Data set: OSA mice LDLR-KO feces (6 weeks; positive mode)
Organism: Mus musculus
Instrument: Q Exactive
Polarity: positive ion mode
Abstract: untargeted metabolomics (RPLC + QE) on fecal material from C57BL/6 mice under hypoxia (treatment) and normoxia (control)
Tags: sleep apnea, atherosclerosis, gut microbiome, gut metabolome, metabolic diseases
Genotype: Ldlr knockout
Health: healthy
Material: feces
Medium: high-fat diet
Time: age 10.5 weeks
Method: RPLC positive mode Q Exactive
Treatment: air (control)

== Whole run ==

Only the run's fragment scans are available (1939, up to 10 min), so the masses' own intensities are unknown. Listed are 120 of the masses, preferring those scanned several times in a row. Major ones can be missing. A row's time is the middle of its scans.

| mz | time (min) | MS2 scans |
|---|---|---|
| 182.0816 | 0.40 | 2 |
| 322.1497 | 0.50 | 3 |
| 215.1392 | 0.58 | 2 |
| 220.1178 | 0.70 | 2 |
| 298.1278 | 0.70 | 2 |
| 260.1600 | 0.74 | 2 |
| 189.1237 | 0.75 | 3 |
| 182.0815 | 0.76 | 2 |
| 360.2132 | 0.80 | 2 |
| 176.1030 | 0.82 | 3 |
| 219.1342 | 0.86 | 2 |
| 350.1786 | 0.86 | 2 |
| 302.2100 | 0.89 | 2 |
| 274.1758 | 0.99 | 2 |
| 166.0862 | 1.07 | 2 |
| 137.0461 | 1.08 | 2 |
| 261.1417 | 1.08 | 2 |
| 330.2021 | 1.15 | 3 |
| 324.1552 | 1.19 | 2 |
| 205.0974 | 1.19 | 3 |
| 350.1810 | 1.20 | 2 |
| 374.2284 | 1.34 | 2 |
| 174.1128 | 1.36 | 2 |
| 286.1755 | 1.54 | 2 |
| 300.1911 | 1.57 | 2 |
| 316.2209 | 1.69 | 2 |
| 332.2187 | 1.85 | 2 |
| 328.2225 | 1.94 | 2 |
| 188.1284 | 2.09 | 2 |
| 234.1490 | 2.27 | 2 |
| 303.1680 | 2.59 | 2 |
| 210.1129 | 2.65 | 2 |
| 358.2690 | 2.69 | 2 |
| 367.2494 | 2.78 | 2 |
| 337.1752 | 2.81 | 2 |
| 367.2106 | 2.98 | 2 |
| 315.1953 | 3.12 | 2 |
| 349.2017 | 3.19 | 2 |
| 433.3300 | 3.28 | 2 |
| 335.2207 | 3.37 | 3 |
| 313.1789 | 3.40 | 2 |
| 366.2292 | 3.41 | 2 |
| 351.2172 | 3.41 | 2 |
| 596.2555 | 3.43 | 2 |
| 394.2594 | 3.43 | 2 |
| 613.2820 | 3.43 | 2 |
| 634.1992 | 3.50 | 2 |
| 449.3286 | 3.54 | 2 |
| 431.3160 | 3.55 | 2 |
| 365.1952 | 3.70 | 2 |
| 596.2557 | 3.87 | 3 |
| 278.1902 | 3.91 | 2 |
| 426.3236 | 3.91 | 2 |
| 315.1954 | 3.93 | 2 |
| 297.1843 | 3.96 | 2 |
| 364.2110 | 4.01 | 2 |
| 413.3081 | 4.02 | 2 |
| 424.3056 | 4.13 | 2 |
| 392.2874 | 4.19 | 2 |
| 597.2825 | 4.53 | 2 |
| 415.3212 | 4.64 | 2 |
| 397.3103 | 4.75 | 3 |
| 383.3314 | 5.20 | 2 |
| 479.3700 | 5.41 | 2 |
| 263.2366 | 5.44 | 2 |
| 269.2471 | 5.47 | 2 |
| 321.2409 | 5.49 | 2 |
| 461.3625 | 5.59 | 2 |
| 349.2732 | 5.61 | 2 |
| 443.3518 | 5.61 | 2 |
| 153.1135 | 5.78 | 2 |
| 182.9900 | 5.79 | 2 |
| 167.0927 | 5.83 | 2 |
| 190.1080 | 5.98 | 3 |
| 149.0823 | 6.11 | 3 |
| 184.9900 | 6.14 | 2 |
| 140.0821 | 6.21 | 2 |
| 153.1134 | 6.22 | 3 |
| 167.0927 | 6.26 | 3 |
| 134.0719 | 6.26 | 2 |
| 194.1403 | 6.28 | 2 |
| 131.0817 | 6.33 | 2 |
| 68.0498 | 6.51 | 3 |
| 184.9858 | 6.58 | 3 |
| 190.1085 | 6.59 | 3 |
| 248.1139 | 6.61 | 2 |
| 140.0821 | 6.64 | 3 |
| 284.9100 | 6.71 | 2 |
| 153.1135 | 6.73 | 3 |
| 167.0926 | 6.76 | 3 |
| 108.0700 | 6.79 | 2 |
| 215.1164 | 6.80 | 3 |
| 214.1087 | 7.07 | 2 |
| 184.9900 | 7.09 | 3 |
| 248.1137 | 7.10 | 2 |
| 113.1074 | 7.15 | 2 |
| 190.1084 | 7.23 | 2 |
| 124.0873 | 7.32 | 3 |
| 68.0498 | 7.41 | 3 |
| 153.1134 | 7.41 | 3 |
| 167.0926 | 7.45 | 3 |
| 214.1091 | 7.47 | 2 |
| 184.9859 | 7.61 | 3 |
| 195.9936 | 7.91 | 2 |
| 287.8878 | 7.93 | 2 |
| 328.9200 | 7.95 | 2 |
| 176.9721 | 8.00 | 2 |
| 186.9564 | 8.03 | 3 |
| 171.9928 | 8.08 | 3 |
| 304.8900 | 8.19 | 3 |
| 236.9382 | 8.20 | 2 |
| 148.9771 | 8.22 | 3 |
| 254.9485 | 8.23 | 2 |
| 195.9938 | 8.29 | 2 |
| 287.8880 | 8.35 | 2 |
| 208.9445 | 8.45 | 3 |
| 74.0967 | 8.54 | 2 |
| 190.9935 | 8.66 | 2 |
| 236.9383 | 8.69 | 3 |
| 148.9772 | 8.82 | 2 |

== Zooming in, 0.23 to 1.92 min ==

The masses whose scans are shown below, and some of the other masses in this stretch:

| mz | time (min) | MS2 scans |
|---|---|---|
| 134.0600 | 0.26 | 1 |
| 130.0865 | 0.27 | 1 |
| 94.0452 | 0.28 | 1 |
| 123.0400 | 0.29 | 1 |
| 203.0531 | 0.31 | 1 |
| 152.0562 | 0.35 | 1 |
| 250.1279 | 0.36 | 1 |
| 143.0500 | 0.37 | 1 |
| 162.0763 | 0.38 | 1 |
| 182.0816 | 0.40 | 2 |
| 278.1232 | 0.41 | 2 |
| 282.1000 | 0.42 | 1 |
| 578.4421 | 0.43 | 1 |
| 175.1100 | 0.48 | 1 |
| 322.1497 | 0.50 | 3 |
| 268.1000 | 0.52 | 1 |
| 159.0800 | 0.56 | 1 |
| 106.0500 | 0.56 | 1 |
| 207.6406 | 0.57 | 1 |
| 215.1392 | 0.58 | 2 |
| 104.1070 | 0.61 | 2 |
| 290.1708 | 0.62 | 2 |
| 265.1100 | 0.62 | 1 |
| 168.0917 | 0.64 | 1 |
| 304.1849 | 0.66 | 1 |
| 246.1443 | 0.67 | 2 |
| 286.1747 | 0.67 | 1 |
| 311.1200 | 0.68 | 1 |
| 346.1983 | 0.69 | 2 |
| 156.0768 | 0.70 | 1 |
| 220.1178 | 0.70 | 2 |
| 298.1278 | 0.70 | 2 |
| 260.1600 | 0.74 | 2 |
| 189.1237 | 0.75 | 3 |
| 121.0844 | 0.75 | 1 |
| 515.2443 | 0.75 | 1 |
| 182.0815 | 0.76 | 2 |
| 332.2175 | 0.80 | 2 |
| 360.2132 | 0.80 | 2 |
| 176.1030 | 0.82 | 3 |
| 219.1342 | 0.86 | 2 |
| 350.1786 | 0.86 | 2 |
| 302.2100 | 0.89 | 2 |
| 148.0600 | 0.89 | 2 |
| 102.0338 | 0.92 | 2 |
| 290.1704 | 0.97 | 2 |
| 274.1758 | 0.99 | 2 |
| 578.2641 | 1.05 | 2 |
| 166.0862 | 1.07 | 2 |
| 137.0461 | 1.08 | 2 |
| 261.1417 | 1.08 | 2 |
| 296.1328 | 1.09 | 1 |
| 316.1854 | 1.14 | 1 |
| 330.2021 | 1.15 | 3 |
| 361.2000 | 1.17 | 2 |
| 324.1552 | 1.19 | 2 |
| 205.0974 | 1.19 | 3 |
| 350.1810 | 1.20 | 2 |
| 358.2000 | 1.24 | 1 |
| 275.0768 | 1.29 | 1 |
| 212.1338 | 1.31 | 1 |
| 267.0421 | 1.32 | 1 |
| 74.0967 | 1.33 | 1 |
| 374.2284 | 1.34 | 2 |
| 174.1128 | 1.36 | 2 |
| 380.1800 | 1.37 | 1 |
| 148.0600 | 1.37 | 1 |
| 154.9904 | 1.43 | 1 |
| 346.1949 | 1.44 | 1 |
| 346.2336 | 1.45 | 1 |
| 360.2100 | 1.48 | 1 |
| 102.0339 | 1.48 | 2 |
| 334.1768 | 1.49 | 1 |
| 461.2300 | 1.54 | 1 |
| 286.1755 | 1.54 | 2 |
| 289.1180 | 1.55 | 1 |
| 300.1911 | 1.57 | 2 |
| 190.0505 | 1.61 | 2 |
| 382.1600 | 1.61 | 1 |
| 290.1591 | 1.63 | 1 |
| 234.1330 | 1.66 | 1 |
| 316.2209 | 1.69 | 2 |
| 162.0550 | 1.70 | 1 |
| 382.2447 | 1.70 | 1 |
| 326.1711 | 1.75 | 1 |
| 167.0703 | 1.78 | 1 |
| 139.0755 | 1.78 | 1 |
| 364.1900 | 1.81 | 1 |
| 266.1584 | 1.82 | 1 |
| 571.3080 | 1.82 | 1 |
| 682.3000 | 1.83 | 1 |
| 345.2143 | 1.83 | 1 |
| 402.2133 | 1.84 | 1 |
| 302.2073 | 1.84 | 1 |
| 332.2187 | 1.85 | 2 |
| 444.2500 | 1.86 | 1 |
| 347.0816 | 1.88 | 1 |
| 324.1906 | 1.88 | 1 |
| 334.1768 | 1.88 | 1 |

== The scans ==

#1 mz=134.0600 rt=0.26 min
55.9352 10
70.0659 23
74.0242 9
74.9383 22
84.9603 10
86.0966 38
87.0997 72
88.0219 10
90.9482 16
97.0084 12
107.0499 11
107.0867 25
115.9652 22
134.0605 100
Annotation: Best ion formula, uncertain: C8H8NO+. Much of the strong signal is not assigned to this ion.

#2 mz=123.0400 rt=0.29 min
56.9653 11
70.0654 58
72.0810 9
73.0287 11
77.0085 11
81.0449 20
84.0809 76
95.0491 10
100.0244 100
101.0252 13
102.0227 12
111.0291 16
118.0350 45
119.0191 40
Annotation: By mass alone: 73.0287 C3H5O2+.

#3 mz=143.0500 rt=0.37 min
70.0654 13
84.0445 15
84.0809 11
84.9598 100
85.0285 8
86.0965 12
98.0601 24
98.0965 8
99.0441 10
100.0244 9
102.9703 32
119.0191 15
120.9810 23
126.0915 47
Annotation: By mass alone: 70.0654 C4H8N+.

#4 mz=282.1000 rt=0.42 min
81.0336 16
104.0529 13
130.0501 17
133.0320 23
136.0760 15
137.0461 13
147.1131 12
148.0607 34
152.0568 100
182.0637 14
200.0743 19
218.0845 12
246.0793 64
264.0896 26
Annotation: Likely formula C10H19NO6S ([M+H]+, ion C10H20NO6S+).
Peaks: 264.0896 = C10H18NO5S+ (H2O lost); 246.0793 = C10H16NO4S+ (2 H2O lost); 218.0845 = C9H16NO3S+ (CH2O2 + H2O lost); 200.0743 = C9H14NO2S+; 182.0637 = C9H12NOS+; 148.0607 = C5H10NO4+; 137.0461 = C7H7NO2+•; 136.0760 = C8H10NO+; 133.0320 = C5H9O2S+; 130.0501 = C5H8NO3+; 104.0529 = C4H10NS+; 81.0336 = C5H5O+
Chance of each structure for C10H19NO6S [M+H]+: CSCCC(NC(=O)C(O)CC(O)CO)C(=O)O (in silico) (8%); CSCCC(NCC(=O)C(O)C(O)CO)C(=O)O (5%); none of these (87%)

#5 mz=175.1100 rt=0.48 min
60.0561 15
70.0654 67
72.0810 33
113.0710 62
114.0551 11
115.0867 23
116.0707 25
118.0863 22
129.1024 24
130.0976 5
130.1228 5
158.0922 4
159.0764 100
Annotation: By mass alone: 70.0654 C4H8N+. Possible markers: 70.0654 (proline immonium).

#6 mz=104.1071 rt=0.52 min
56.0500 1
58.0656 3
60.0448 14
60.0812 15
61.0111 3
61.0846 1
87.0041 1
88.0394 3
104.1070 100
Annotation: Likely Choline, C[N+](C)(C)CCO (C5H14NO, [M]+). Class: Organonitrogen compounds.
Peaks: 104.1070 = C5H14NO+ precursor; 60.0812 = C3H10N+ protonated trimethylamine; 60.0448 = C2H6NO+ (C3H8 lost); 58.0656 = C3H8N+ dimethyliminium; 56.0500 = C3H6N+
Chance of each structure for C5H14NO [M]+: Choline, C[N+](C)(C)CCO (85%); none of these (15%)

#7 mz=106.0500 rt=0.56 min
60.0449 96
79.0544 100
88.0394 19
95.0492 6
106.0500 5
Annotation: Likely SERINE, NC(CO)C(=O)O (C3H7NO3, [M+H]+).
Peaks: 106.0500 = C3H8NO3+ precursor; 88.0394 = C3H6NO2+ (H2O lost); 60.0449 = C2H6NO+ (CH2O2 lost)
Chance of each structure for C3H7NO3 [M+H]+: SERINE, NC(CO)C(=O)O (87%); none of these (13%)

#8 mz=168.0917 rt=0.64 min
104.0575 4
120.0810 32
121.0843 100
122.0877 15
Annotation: Best ion formula, uncertain: C9H12NO2+. What was isolated is the M+2 isotope of that ion.

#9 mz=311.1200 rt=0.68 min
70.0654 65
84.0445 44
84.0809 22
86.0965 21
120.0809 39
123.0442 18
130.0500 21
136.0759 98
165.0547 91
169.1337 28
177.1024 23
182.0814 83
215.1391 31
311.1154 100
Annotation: By mass alone: 130.0500 C5H8NO3+, 120.0809 C8H10N+, 86.0965 C5H12N+, 84.0809 C5H10N+, 84.0445 C4H6NO+, 70.0654 C4H8N+. Possible markers: 120.0809 (phenylalanine immonium), 86.0965 (leucine or isoleucine immonium), 84.0809 (lysine or pipecolate immonium).

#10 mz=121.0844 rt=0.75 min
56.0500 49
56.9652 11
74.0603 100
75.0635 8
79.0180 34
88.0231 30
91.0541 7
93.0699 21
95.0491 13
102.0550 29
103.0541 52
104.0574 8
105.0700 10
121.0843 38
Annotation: Best ion formula, uncertain: C8H10N+. What was isolated is the M+1 isotope of that ion.

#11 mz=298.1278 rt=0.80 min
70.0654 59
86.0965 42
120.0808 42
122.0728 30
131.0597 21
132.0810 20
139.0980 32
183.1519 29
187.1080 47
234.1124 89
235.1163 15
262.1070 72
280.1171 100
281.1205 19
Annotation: Likely formula C14H19NO6 ([M+H]+, ion C14H20NO6+).
Peaks: 280.1171 = C14H18NO5+ (H2O lost); 262.1070 = C14H16NO4+ (2 H2O lost); 234.1124 = C13H16NO3+ (CH2O2 + H2O lost); 132.0810 = C9H10N+; 122.0728 = C8H10O+•; 120.0808 = C8H10N+; 86.0965 = C5H12N+; 70.0654 = C4H8N+
Chance of each structure for C14H19NO6 [M+H]+: O=C(O)C(Cc1ccccc1)NCC1(O)OCC(O)C1O (24%); O=C(O)C(Cc1ccccc1)NCC(=O)C(O)C(O)CO (19%); none of these (57%)

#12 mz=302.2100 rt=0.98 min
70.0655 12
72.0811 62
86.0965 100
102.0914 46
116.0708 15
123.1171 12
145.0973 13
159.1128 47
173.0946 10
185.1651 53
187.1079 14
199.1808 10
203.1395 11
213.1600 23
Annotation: By mass alone: 123.1171 C9H15+, 116.0708 C5H10NO2+, 86.0965 C5H12N+, 72.0811 C4H10N+, 70.0655 C4H8N+. Possible markers: 86.0965 (leucine or isoleucine immonium).

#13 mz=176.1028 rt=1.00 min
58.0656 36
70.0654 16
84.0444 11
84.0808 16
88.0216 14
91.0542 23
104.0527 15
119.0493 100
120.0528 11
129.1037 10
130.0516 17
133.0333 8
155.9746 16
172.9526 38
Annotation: Ion formula C6H14N3O3+; adduct and structure open. A better scan would help confirm this.

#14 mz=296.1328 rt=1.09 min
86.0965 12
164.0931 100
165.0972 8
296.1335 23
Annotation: Tentatively N6,N6-Dimethyladenosine, CN(C)c1ncnc2c1ncn2C1OC(CO)C(O)C1O or a related isomer (C12H17N5O4, [M+H]+). Class: Purine nucleosides.
Peaks: 296.1335 = C12H18N5O4+ precursor; 164.0931 = C7H10N5+; 86.0965 = C5H12N+

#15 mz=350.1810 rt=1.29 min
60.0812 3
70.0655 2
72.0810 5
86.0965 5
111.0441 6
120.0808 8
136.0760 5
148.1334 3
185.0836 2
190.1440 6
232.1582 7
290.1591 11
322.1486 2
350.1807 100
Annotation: Best ion formula, uncertain: C15H28NO8+.
Peaks: 350.1807 = C15H28NO8+ precursor; 322.1486 = C13H24NO8+ (C2H4 lost); 290.1591 = C13H24NO6+ (C2H4O2 lost); 190.1440 = C9H20NO3+; 185.0836 = C12H11NO+•; 148.1334 = C7H18NO2+; 136.0760 = C8H10NO+; 120.0808 = C8H10N+; 111.0441 = C6H7O2+; 86.0965 = C5H12N+; 72.0810 = C4H10N+; 70.0655 = C4H8N+; 60.0812 = C3H10N+

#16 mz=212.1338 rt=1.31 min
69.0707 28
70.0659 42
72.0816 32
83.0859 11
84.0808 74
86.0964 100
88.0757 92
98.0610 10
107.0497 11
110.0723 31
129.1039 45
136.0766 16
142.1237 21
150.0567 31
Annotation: No annotation.

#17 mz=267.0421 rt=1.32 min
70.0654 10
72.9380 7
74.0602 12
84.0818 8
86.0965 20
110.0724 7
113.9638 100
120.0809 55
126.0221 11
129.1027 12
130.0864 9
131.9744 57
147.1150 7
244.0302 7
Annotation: Likely iron adduct ion: FeC10H15N2O3+.

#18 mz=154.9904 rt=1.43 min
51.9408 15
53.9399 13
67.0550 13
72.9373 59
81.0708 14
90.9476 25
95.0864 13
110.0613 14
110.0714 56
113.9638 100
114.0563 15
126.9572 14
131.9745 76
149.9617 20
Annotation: Likely inorganic or metal-containing ion.

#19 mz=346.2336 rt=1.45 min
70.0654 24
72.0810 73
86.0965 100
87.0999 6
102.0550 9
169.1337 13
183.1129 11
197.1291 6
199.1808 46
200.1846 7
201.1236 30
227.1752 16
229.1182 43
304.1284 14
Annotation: Tentatively Leu-Thr-Ile, CCC(C)C(NC(=O)C(NC(=O)C(N)CC(C)C)C(C)O)C(=O)O or a related isomer (C16H31N3O5, [M+H]+).
Peaks: 229.1182 = C10H17N2O4+; 227.1752 = C12H23N2O2+; 201.1236 = C9H17N2O3+; 199.1808 = C11H23N2O+; 197.1291 = C10H17N2O2+; 183.1129 = C9H15N2O2+; 169.1337 = C9H17N2O+; 102.0550 = C4H8NO2+; 86.0965 = C5H12N+; 72.0810 = C4H10N+; 70.0654 = C4H8N+

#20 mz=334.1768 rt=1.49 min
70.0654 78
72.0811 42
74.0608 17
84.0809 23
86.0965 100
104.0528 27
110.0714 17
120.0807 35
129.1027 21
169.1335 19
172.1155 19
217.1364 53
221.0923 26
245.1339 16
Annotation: Likely formula C14H27N3O4S ([M+H]+, ion C14H28N3O4S+).
Peaks: 217.1364 = C10H21N2OS+; 172.1155 = C9H18NS+; 169.1335 = C9H17N2O+; 129.1027 = C6H13N2O+; 120.0807 = C8H10N+; 110.0714 = C5H8N3+; 104.0528 = C4H10NS+; 86.0965 = C5H12N+; 84.0809 = C5H10N+; 74.0608 = C3H8NO+; 72.0811 = C4H10N+; 70.0654 = C4H8N+

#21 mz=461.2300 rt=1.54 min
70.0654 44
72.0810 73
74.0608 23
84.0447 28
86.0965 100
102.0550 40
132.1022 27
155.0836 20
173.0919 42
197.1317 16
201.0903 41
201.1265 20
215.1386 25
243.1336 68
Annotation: By mass alone: 102.0550 C4H8NO2+, 86.0965 C5H12N+, 84.0447 C4H6NO+, 74.0608 C3H8NO+, 72.0810 C4H10N+, 70.0654 C4H8N+. Possible markers: 86.0965 (leucine or isoleucine immonium), 84.0447 (glutamate or glutamine fragment), 70.0654 (proline immonium).

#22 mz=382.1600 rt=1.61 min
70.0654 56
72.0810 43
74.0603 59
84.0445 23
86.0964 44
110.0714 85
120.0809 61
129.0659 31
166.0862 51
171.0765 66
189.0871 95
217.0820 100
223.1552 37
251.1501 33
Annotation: Likely formula C17H23N3O7 ([M+H]+, ion C17H24N3O7+).
Peaks: 217.0820 = C8H13N2O5+; 189.0871 = C7H13N2O4+; 171.0765 = C7H11N2O3+; 166.0862 = C9H12NO2+; 129.0659 = C5H9N2O2+; 120.0809 = C8H10N+; 110.0714 = C5H8N3+; 86.0964 = C5H12N+; 84.0445 = C4H6NO+; 74.0603 = C3H8NO+; 72.0810 = C4H10N+; 70.0654 = C4H8N+
Chance of each structure for C17H23N3O7 [M+H]+: Thr-Asp-Phe, CC(O)C(N)C(=O)NC(CC(=O)O)C(=O)NC(Cc1ccccc1)C(=O)O (13%); Asp-Thr-Phe, CC(O)C(NC(=O)C(N)CC(=O)O)C(=O)NC(Cc1ccccc1)C(=O)O (5%); none of these (82%)

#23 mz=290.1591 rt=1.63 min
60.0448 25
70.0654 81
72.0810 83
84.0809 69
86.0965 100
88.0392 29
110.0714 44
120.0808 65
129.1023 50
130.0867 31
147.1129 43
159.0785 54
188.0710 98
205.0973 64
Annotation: By mass alone: 120.0808 C8H10N+, 88.0392 C3H6NO2+, 86.0965 C5H12N+, 84.0809 C5H10N+, 72.0810 C4H10N+, 70.0654 C4H8N+, 60.0448 C2H6NO+. Possible markers: 120.0808 (phenylalanine immonium), 86.0965 (leucine or isoleucine immonium), 84.0809 (lysine or pipecolate immonium).

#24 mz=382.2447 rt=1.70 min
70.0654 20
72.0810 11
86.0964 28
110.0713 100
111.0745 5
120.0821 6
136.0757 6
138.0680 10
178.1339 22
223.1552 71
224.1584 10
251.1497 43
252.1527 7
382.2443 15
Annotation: Tentatively CCC(C)C(NC(=O)C(Cc1cnc[nH]1)NC(=O)C(N)CC(C)C)C(=O)O or a related isomer (C18H31N5O4, [M+H]+).
Peaks: 382.2443 = C18H32N5O4+ precursor; 251.1497 = C12H19N4O2+; 223.1552 = C11H19N4O+; 178.1339 = C10H16N3+; 138.0680 = C8H10O2+•; 136.0757 = C8H10NO+; 110.0713 = C5H8N3+; 86.0964 = C5H12N+; 72.0810 = C4H10N+; 70.0654 = C4H8N+

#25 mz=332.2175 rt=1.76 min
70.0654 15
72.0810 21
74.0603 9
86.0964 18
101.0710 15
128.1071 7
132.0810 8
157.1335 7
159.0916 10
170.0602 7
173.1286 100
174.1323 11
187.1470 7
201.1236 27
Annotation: Likely formula C15H29N3O5 ([M+H]+, ion C15H30N3O5+).
Peaks: 201.1236 = C9H17N2O3+; 187.1470 = C14H19+; 173.1286 = C8H17N2O2+; 170.0602 = C11H8NO+; 159.0916 = C10H11N2+; 157.1335 = C8H17N2O+; 132.0810 = C9H10N+; 128.1071 = C7H14NO+; 101.0710 = C4H9N2O+; 86.0964 = C5H12N+; 74.0603 = C3H8NO+; 72.0810 = C4H10N+; 70.0654 = C4H8N+
Chance of each structure for C15H29N3O5 [M+H]+: Thr-Val-Leu, CC(C)CC(NC(=O)C(NC(=O)C(N)C(C)O)C(C)C)C(=O)O (20%); Thr-Val-Ile, CCC(C)C(NC(=O)C(NC(=O)C(N)C(C)O)C(C)C)C(=O)O (14%); none of these (66%)

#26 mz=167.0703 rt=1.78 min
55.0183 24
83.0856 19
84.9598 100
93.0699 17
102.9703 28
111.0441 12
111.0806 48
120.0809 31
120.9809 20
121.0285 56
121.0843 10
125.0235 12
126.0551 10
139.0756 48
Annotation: Mass differences fit CO to 139.0756, C3H6 to 125.0235, C2H6O to 121.0285, C2H2O3 to 93.0699. By mass alone: 93.0699 C7H9+, 55.0183 C3H3O+.

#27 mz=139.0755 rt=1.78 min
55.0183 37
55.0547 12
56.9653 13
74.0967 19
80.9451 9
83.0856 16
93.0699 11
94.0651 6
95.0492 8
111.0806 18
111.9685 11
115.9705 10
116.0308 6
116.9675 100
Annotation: Ion formula C8H11O2+; adduct and structure open. Much of the strong signal is not assigned to this ion.

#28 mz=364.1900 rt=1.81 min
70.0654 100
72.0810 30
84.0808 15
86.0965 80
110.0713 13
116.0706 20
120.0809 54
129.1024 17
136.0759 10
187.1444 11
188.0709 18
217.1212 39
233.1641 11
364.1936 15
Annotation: Best ion formula, uncertain: C15H30N3O5S+.
Peaks: 364.1936 = C15H30N3O5S+ precursor; 233.1641 = C14H21N2O+; 188.0709 = C11H10NO2+; 187.1444 = C9H19N2O2+; 136.0759 = C8H10NO+; 129.1024 = C6H13N2O+; 120.0809 = C8H10N+; 116.0706 = C5H10NO2+; 110.0713 = C5H8N3+; 86.0965 = C5H12N+; 84.0808 = C5H10N+; 72.0810 = C4H10N+; 70.0654 = C4H8N+

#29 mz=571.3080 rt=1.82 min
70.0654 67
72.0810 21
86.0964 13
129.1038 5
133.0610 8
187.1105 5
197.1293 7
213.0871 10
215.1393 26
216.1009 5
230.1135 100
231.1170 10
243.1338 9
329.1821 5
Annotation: Best ion formula, uncertain: C25H43N6O9+. This spectrum alone may not be enough to confirm it.
Peaks: 230.1135 = C9H16N3O4+; 215.1393 = C10H19N2O3+; 197.1293 = C10H17N2O2+; 133.0610 = C4H9N2O3+; 86.0964 = C5H12N+; 72.0810 = C4H10N+; 70.0654 = C4H8N+

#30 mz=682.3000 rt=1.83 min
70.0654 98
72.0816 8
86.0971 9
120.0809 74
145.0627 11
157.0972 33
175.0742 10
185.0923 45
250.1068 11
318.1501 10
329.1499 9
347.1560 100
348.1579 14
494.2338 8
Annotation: Likely formula C29H43N7O12 ([M+H]+, ion C29H44N7O12+).
Peaks: 185.0923 = C8H13N2O3+; 157.0972 = C7H13N2O2+; 145.0627 = C8H7N3+•; 120.0809 = C8H10N+; 86.0971 = C5H12N+; 72.0816 = C4H10N+; 70.0654 = C4H8N+
Chance of each structure for C29H43N7O12 [M+H]+: CC(O)C(NC(=O)C(N)CO)C(=O)NC(Cc1ccccc1)C(=O)N1CCCC1C(=O)NC(CO)C(=O)NC(CO)C(=O)NCC(=O)O (in silico) (14%); CC(O)C(N)C(=O)NC(CO)C(=O)NC(Cc1ccccc1)C(=O)N1CCCC1C(=O)NC(CO)C(=O)NC(CO)C(=O)NCC(=O)O (in silico) (3%); none of these (83%)

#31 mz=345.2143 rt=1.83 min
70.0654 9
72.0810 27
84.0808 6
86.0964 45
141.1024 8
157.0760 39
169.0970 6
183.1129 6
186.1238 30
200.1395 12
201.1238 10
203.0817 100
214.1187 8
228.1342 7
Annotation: Likely formula C15H28N4O5 ([M+H]+, ion C15H29N4O5+). Class: Polypeptides.
Peaks: 228.1342 = C10H18N3O3+; 214.1187 = C9H16N3O3+; 201.1238 = C9H17N2O3+; 200.1395 = C9H18N3O2+; 186.1238 = C8H16N3O2+; 183.1129 = C9H15N2O2+; 169.0970 = C8H13N2O2+; 157.0760 = C10H9N2+; 141.1024 = C7H13N2O+; 86.0964 = C5H12N+; 84.0808 = C5H10N+; 72.0810 = C4H10N+; 70.0654 = C4H8N+
Chance of each structure for C15H28N4O5 [M+H]+: Leu-Asn-Val, CC(C)CC(N)C(=O)NC(CC(N)=O)C(=O)NC(C(=O)O)C(C)C (11%); Ile-Asn-Val, CCC(C)C(N)C(=O)NC(CC(N)=O)C(=O)NC(C(=O)O)C(C)C (10%); none of these (79%)

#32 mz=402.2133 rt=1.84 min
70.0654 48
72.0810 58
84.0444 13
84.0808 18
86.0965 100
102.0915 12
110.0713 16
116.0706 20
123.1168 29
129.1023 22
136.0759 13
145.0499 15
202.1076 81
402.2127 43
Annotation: By mass alone: 123.1168 C9H15+, 116.0706 C5H10NO2+, 86.0965 C5H12N+, 84.0808 C5H10N+, 84.0444 C4H6NO+, 72.0810 C4H10N+, 70.0654 C4H8N+. Possible markers: 86.0965 (leucine or isoleucine immonium), 84.0808 (lysine or pipecolate immonium), 70.0654 (proline immonium).

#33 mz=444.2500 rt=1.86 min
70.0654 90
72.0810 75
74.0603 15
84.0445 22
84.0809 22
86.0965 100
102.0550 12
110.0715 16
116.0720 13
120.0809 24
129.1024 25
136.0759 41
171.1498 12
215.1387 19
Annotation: By mass alone: 120.0809 C8H10N+, 102.0550 C4H8NO2+, 86.0965 C5H12N+, 84.0809 C5H10N+, 84.0445 C4H6NO+, 74.0603 C3H8NO+, 72.0810 C4H10N+, 70.0654 C4H8N+. Possible markers: 120.0809 (phenylalanine immonium), 86.0965 (leucine or isoleucine immonium), 84.0809 (lysine or pipecolate immonium). Candidate ion formulas, none certain: C24H34N3O5+, score 0.18.

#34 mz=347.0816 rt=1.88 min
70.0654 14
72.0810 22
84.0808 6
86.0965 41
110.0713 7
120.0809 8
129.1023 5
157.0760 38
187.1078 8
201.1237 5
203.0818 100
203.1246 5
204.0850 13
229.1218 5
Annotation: By mass alone: 157.0760 C10H9N2+, 120.0809 C8H10N+, 86.0965 C5H12N+, 84.0808 C5H10N+, 72.0810 C4H10N+, 70.0654 C4H8N+. Possible markers: 86.0965 (leucine or isoleucine immonium). Candidate ion formulas, none certain: C15H15N4O4S+, score 0.18.

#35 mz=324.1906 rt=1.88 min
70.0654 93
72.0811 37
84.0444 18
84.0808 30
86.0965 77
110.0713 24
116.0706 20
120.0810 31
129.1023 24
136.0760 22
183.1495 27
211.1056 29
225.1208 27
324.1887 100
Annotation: Likely formula C14H27N3O4 ([M+Na]+, ion C14H27N3NaO4+).
Peaks: 324.1887 = C14H27N3NaO4+ precursor; 225.1208 = C9H18N2NaO3+ (C5H9NO lost); 211.1056 = C8H16N2NaO3+; 183.1495 = C10H19N2O+; 136.0760 = C8H10NO+; 129.1023 = C6H13N2O+; 120.0810 = C8H10N+; 116.0706 = C5H10NO2+; 110.0713 = C5H8N3+; 86.0965 = C5H12N+; 84.0808 = C5H10N+; 84.0444 = C4H6NO+; 72.0811 = C4H10N+; 70.0654 = C4H8N+

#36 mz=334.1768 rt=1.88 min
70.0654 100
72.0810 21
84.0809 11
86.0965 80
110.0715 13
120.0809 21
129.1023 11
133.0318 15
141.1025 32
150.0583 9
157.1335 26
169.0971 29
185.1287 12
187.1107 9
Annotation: Best ion formula, uncertain: C17H24N3O4+.
Peaks: 185.1287 = C9H17N2O2+; 169.0971 = C8H13N2O2+; 157.1335 = C8H17N2O+; 141.1025 = C7H13N2O+; 129.1023 = C6H13N2O+; 120.0809 = C8H10N+; 110.0715 = C5H8N3+; 86.0965 = C5H12N+; 84.0809 = C5H10N+; 72.0810 = C4H10N+; 70.0654 = C4H8N+

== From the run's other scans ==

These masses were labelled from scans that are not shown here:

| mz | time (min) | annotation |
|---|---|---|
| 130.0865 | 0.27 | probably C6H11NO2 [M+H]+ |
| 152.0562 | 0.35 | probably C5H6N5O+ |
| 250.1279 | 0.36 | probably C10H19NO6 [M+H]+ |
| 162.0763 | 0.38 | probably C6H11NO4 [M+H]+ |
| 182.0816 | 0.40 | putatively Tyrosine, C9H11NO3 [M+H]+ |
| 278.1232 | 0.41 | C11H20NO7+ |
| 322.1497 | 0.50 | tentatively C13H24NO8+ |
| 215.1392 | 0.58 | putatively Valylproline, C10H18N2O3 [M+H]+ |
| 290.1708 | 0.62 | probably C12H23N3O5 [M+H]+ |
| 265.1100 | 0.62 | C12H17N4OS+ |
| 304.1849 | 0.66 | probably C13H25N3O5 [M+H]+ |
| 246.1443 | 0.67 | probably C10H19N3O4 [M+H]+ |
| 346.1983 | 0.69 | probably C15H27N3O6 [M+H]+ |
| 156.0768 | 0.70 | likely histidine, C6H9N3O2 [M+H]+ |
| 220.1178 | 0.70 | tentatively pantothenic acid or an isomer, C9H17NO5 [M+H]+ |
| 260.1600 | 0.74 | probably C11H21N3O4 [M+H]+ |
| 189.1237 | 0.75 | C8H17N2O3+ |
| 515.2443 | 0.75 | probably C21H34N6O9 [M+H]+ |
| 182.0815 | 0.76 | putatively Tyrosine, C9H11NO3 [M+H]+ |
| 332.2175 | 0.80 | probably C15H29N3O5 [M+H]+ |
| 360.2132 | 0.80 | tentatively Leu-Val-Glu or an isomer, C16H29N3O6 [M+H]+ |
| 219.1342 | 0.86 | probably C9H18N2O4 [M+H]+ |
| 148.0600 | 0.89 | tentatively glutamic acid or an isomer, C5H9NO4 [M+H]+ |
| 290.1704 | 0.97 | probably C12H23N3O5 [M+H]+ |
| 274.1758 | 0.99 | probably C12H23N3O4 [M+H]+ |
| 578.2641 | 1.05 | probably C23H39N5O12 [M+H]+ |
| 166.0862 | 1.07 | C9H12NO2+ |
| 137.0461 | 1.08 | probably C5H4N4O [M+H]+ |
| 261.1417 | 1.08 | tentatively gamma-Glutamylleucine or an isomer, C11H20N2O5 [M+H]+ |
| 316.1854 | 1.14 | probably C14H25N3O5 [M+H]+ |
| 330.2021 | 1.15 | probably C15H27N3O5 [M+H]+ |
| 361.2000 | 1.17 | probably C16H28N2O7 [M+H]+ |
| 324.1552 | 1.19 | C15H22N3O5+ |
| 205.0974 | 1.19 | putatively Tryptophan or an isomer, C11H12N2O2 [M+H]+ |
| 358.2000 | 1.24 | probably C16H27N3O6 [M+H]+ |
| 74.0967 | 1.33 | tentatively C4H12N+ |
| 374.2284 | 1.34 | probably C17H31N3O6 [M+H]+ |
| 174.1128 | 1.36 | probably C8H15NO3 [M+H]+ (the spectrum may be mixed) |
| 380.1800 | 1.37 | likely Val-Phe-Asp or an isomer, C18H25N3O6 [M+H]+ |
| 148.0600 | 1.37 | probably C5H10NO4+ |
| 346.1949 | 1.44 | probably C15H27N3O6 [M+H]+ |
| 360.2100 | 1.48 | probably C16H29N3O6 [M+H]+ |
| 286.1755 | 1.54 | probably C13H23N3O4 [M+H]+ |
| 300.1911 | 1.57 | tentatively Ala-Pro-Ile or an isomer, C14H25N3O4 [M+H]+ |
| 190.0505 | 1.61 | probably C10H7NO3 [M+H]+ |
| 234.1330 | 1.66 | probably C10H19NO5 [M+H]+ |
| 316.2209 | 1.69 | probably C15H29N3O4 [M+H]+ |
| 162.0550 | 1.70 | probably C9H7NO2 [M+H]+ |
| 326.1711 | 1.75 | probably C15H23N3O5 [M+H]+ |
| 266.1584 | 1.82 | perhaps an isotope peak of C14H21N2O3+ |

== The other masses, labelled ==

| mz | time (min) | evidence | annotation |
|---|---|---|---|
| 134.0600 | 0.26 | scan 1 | tentatively C8H8NO+ (the spectrum may be mixed) |
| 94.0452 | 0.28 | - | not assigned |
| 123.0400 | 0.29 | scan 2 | not assigned |
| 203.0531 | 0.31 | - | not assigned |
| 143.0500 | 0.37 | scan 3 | not assigned |
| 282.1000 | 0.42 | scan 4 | probably C10H19NO6S [M+H]+ |
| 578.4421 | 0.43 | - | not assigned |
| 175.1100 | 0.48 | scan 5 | not assigned |
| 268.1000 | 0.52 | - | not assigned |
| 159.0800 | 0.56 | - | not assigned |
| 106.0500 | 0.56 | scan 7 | likely SERINE, C3H7NO3 [M+H]+ |
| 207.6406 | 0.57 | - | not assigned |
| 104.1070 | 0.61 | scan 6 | likely Choline, C5H14NO [M]+ |
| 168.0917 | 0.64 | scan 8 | perhaps an isotope peak of C9H12NO2+ |
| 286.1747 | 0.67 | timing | probably [M+H-H2O]+ of the molecule that gives 304.1849 (C13H25N3O5) |
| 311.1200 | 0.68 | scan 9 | not assigned |
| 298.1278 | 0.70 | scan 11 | probably C14H19NO6 [M+H]+ |
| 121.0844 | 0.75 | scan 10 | perhaps an isotope peak of C8H10N+ |
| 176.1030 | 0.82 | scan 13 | probably C6H14N3O3+ |
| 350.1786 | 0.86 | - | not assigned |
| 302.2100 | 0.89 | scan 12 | not assigned |
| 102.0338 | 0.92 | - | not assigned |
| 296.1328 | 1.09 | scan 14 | tentatively N6,N6-Dimethyladenosine or an isomer, C12H17N5O4 [M+H]+ |
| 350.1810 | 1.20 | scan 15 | tentatively C15H28NO8+ |
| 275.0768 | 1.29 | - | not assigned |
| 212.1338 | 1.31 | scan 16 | not assigned |
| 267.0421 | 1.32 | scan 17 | probably an iron adduct ion |
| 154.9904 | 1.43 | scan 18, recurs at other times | probably an inorganic or metal-containing ion (perhaps background, or a peak's tail) |
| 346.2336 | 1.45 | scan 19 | tentatively Leu-Thr-Ile or an isomer, C16H31N3O5 [M+H]+ |
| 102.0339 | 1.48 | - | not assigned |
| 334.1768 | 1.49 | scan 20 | probably C14H27N3O4S [M+H]+ |
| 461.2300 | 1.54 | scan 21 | not assigned |
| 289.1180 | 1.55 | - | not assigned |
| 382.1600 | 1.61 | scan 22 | probably C17H23N3O7 [M+H]+ |
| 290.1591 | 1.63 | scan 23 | not assigned |
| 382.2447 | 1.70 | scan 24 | tentatively CCC(C)C(NC(=O)C(Cc1cnc[nH]1)NC(=O)C(N)CC(C)C)C(=O)O or an isomer, C18H31N5O4 [M+H]+ |
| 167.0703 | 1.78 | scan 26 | not assigned |
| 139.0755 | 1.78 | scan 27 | probably C8H11O2+ (the spectrum may be mixed) |
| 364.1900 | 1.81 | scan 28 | tentatively C15H30N3O5S+ |
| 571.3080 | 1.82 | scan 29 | tentatively C25H43N6O9+ |
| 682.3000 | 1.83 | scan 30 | probably C29H43N7O12 [M+H]+ |
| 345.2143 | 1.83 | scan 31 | probably C15H28N4O5 [M+H]+ |
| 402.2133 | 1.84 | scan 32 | not assigned |
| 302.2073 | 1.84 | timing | probably [M+H]+ of the molecule that gives 324.1906 (C14H27N3O4) |
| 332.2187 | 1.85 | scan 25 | probably C15H29N3O5 [M+H]+ |
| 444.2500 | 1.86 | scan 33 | not assigned |
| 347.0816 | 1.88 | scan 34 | not assigned |
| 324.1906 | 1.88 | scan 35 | probably C14H27N3O4 [M+Na]+ |
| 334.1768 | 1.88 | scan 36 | tentatively C17H24N3O4+ |

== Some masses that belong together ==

- At 0.66 min, 2 masses probably come from one molecule, C13H25N3O5: 304.1849 [M+H]+ and 286.1747 [M+H-H2O]+.
- At 1.88 min, 2 masses probably come from one molecule, C14H27N3O4: 324.1906 [M+Na]+ and 302.2073 [M+H]+.